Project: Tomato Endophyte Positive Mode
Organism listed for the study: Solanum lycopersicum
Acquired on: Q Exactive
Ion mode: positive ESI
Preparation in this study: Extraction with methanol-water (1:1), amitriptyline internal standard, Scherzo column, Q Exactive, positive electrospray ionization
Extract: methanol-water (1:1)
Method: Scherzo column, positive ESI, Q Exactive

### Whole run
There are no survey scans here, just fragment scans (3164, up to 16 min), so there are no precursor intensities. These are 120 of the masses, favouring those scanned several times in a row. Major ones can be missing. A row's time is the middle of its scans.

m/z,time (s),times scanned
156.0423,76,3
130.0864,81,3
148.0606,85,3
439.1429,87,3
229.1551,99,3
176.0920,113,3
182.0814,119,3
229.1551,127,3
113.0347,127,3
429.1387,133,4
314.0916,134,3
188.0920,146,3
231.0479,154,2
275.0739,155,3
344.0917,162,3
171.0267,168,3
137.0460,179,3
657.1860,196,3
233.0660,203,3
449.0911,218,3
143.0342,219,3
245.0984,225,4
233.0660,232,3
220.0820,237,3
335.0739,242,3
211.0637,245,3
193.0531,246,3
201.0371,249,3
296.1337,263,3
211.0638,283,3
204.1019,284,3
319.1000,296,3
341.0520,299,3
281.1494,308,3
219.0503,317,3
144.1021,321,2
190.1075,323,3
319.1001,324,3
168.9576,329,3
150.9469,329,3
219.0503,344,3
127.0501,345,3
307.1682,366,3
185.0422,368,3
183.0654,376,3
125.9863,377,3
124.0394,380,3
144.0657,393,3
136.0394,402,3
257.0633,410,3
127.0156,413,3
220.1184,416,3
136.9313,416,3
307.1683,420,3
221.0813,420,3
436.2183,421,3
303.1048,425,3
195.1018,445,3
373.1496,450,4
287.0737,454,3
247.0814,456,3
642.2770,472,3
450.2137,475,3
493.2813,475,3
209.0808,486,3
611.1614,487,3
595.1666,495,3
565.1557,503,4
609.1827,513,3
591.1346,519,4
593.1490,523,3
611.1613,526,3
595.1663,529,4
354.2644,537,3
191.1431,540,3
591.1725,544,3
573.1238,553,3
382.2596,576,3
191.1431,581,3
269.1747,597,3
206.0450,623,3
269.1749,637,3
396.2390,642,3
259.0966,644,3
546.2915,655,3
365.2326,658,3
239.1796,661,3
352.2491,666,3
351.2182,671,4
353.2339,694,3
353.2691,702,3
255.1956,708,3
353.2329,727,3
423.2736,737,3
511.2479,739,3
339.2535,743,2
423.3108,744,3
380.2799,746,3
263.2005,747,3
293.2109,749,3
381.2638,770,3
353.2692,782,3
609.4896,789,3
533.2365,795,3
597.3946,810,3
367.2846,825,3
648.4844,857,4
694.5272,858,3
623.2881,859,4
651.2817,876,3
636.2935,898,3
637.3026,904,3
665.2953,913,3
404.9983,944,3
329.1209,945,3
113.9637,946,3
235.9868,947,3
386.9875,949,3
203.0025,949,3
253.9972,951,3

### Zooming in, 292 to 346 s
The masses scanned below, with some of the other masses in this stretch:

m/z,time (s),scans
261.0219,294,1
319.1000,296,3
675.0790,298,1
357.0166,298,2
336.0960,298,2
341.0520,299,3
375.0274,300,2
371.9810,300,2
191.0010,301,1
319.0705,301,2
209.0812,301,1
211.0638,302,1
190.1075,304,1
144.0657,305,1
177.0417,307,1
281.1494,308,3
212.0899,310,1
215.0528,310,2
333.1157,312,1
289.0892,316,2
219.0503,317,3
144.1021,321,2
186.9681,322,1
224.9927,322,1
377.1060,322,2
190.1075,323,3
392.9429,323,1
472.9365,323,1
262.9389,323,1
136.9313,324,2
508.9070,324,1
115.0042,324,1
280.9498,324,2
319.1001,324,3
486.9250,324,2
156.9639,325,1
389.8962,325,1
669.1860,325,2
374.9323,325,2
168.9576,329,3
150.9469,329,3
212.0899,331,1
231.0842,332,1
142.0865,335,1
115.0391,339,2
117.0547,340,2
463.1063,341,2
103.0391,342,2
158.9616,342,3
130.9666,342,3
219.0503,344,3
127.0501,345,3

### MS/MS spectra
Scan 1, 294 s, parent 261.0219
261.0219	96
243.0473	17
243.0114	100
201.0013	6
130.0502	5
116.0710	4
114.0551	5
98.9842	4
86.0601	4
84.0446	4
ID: C7H10NaO9+; most likely C7H10O9 as [M+Na]+. No structure assigned.
Fragment ions:
- 201.0013 C5H6NaO7+ loss of C2H4O2
- 243.0114 C7H8NaO8+ loss of H2O
- 261.0219 C7H10NaO9+ precursor

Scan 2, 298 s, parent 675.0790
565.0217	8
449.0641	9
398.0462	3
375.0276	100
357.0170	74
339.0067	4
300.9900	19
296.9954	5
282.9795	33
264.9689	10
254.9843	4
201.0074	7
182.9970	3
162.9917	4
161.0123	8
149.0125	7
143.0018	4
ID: Ranked ion formulas (unconfirmed): C20H29NaO22P+, score 0.14. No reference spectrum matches.

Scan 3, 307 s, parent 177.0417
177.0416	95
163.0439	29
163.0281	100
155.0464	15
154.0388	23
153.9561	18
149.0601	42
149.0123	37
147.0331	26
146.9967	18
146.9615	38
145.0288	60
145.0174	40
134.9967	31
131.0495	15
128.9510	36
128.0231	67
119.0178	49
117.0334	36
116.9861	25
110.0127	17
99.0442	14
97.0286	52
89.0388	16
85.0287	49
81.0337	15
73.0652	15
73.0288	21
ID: Fragments with one fitting formula: 99.0442 C5H7O2+, 97.0286 C5H5O2+, 85.0287 C4H5O2+, 81.0337 C5H5O+, 73.0652 C4H9O+, 73.0288 C3H5O2+. Formula: undetermined. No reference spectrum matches.

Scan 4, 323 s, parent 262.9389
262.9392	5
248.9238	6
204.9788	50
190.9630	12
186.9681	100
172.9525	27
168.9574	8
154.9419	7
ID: Reads as inorganic or metal-containing ion.

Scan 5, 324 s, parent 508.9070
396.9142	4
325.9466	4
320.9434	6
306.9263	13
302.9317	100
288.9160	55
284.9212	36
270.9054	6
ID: Reads as inorganic or metal-containing ion.

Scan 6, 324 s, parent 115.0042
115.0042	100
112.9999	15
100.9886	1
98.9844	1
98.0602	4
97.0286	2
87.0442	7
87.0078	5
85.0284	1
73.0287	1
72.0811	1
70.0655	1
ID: Fragments with one fitting formula: 87.0078 C3H3O3+. Formula: undetermined. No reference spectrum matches.

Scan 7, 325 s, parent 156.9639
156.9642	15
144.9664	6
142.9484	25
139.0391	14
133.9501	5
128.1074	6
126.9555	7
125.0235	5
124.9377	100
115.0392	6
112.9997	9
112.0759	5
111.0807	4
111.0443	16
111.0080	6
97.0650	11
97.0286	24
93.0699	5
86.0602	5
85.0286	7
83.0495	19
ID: Mass differences fit CH4O to 124.9377. Formula: undetermined. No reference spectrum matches.

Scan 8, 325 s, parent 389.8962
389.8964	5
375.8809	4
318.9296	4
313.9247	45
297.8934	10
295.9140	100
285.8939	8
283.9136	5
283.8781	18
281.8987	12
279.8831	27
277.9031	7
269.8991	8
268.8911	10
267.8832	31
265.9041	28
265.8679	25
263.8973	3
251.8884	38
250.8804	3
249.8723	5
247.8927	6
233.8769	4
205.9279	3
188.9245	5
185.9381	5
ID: Reads as inorganic or metal-containing ion.

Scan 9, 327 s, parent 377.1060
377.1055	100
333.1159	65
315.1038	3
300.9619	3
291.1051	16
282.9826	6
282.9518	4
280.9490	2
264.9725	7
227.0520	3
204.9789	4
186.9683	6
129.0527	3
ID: Mass differences fit CO2 to 333.1159, C3H2O3 to 291.1051. Formula: undetermined. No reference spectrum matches.

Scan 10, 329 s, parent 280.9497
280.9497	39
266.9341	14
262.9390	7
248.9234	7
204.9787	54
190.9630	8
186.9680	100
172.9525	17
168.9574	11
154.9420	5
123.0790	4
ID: Reads as inorganic or metal-containing ion.

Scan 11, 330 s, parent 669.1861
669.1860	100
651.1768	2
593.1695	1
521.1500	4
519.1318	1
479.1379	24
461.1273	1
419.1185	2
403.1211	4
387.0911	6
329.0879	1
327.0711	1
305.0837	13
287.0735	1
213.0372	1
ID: C24H38NaO20+; most likely C24H38O20 as [M+Na]+. No structure assigned.
Fragment ions:
- 305.0837 C10H18NaO9+
- 329.0879 C14H17O9+
- 403.1211 C15H24NaO11+
- 419.1185 C17H23O12+
- 479.1379 C17H28NaO14+ loss of C7H10O6
- 519.1318 C19H28NaO15+ loss of C5H10O5
- 651.1768 C24H36NaO19+ loss of H2O
- 669.1860 C24H38NaO20+ precursor

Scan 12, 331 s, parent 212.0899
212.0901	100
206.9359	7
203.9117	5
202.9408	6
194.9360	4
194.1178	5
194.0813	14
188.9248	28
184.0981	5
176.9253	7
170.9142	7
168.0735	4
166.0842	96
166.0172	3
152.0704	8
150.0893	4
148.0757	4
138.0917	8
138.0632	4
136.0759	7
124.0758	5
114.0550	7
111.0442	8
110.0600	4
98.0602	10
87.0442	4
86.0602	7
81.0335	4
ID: C8H15NNaO4+; most likely C8H15NO4 as [M+Na]+. No structure assigned. A better scan would help confirm this.
Fragment ions:
- 81.0335 C5H5O+
- 86.0602 C4H8NO+ loss of C4H7NaO3
- 98.0602 C5H8NO+ loss of C3H7NaO3
- 110.0600 C6H8NO+
- 111.0442 C6H7O2+
- 114.0550 C5H8NO2+ loss of C3H7NaO2
- 124.0758 C7H10NO+
- 136.0759 C8H10NO+
- 138.0917 C8H12NO+
- 150.0893 C7H13NNaO+ loss of CH2O3
- 152.0704 C8H10NO2+
- 166.0842 C7H13NNaO2+ loss of CH2O2
- 212.0901 C8H15NNaO4+ precursor

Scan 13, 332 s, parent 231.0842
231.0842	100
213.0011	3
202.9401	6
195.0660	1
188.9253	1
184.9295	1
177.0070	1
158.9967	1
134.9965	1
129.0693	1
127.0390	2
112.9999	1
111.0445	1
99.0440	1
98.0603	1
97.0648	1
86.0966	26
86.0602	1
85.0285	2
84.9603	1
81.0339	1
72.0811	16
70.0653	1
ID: Fragments with one fitting formula: 72.0811 C4H10N+. Formula: undetermined. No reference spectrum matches.

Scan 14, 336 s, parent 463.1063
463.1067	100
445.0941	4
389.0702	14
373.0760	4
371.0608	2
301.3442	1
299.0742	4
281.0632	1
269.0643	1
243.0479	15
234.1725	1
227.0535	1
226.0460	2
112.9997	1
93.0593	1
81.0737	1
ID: Best ion formula, uncertain: C16H24NaO14+.
Fragment ions:
- 227.0535 C8H12NaO6+
- 243.0479 C8H12NaO7+
- 299.0742 C11H16NaO8+ loss of C5H8O6
- 371.0608 C15H15O11+
- 389.0702 C13H18NaO12+ loss of C3H6O2
- 445.0941 C16H22NaO13+ loss of H2O
- 463.1067 C16H24NaO14+ precursor

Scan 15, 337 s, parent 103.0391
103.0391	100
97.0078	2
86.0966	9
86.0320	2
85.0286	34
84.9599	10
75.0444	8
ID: Mass differences fit H2O to 85.0286, CO to 75.0444. Fragments with one fitting formula: 85.0286 C4H5O2+, 75.0444 C3H7O2+. Formula: undetermined. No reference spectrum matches.

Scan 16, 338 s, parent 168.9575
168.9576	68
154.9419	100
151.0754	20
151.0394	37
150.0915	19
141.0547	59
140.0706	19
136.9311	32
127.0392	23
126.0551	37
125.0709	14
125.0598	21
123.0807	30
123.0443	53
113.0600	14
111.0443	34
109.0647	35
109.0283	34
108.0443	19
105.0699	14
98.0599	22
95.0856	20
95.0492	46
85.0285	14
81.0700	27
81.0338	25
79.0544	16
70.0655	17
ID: Reads as metal adduct ion. A better scan would help confirm this.

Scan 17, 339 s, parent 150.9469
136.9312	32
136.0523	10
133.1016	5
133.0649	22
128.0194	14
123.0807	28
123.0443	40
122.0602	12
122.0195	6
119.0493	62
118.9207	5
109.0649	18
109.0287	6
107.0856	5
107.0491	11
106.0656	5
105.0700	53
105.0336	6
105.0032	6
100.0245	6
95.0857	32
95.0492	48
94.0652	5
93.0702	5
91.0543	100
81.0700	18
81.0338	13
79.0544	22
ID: Formula: undetermined. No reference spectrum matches.

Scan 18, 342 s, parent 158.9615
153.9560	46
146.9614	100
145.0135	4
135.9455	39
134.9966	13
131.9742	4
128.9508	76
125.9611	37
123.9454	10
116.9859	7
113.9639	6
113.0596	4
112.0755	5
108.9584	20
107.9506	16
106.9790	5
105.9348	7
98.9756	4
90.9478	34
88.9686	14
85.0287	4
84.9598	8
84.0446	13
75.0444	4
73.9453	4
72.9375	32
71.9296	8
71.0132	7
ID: Reads as salt cluster ion.

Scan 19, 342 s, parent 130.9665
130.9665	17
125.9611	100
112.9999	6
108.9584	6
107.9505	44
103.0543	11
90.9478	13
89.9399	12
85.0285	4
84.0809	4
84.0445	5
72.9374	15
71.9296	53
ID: Reads as inorganic or metal-containing ion.

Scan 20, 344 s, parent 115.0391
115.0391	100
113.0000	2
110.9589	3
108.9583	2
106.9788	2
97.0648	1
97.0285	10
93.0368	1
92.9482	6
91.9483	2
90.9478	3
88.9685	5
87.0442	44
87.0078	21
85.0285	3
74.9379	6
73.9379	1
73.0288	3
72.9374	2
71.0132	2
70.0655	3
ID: C5H7O3+; most likely C5H6O3 as [M+H]+. No structure assigned. A better scan would help confirm this.
Fragment ions:
- 73.0288 C3H5O2+ loss of C2H2O
- 85.0285 C4H5O2+ loss of CH2O
- 87.0078 C3H3O3+ loss of C2H4
- 87.0442 C4H7O2+ loss of CO
- 97.0285 C5H5O2+ loss of H2O
- 115.0391 C5H7O3+ precursor
Chance of each structure for C5H6O3 [M+H]+:
- CC1=C(O)C(=O)CO1 (14%)
- 2,3-dihydro-1,4-dioxepin-5-one, O=C1C=COCCO1 (7%)
- oxane-2,4-dione, O=C1CCOC(=O)C1 (4%)
- something else (75%)

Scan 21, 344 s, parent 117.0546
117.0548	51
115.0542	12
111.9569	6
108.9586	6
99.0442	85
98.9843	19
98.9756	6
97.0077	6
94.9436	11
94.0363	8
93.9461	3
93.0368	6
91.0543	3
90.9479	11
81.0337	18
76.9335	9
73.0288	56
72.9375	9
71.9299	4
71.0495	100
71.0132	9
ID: C5H9O3+; most likely C5H8O3 as [M+H]+. No structure assigned.
Fragment ions:
- 71.0132 C3H3O2+ loss of C2H6O
- 71.0495 C4H7O+ loss of CH2O2
- 73.0288 C3H5O2+ loss of C2H4O
- 81.0337 C5H5O+ loss of 2 H2O
- 99.0442 C5H7O2+ loss of H2O
- 117.0548 C5H9O3+ precursor

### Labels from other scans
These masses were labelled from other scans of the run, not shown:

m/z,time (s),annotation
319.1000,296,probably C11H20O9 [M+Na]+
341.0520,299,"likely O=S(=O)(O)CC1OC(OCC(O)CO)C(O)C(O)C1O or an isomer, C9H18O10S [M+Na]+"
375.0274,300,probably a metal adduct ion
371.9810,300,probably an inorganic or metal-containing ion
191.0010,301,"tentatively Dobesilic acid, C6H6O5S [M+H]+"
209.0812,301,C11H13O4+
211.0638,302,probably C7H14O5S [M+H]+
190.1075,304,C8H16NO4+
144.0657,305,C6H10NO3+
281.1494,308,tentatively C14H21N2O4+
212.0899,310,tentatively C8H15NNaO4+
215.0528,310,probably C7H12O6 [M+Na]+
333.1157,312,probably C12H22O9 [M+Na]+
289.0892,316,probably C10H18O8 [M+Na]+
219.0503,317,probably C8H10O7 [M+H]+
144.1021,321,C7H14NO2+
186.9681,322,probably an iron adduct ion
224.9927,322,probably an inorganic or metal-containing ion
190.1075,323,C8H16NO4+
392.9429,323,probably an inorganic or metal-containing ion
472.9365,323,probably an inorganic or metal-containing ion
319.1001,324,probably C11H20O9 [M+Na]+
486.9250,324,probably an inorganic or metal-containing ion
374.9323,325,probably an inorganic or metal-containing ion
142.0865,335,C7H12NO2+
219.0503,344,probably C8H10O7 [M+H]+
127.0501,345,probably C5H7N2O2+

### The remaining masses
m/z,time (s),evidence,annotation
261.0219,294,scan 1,probably C7H10O9 [M+Na]+
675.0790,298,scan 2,unlabelled
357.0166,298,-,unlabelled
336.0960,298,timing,probably [M+NH4]+ of the molecule that gives 341.0520 (likely O=S(=O)(O)CC1OC(OCC(O)CO)C(O)C(O)C1O or an isomer)
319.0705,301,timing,probably [M+H]+ of the molecule that gives 341.0520 (likely O=S(=O)(O)CC1OC(OCC(O)CO)C(O)C(O)C1O or an isomer)
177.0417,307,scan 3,unlabelled
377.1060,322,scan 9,unlabelled
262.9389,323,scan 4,probably an inorganic or metal-containing ion
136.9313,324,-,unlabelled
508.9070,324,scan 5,probably an inorganic or metal-containing ion
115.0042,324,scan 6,unlabelled
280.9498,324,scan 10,probably an inorganic or metal-containing ion
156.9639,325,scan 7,unlabelled
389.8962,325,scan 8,probably an inorganic or metal-containing ion
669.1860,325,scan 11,probably C24H38O20 [M+Na]+
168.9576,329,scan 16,probably a metal adduct ion
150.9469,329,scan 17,unlabelled
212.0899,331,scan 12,probably C8H15NO4 [M+Na]+
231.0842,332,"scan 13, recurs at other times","unlabelled (perhaps background, or a peak's tail)"
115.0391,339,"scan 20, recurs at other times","probably C5H6O3 [M+H]+ (perhaps background, or a peak's tail)"
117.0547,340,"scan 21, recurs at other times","probably C5H8O3 [M+H]+ (perhaps background, or a peak's tail)"
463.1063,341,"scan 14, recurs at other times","tentatively C16H24NaO14+ (perhaps background, or a peak's tail)"
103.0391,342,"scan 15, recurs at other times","unlabelled (perhaps background, or a peak's tail)"
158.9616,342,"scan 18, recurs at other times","probably a salt cluster ion (perhaps background, or a peak's tail)"
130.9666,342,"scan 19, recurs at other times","probably an inorganic or metal-containing ion (perhaps background, or a peak's tail)"

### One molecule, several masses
- At 299 s, 3 masses probably come from one molecule, likely O=S(=O)(O)CC1OC(OCC(O)CO)C(O)C(O)C1O or an isomer (C9H18O10S): 341.0520 [M+Na]+, 319.0705 [M+H]+ and 336.0960 [M+NH4]+.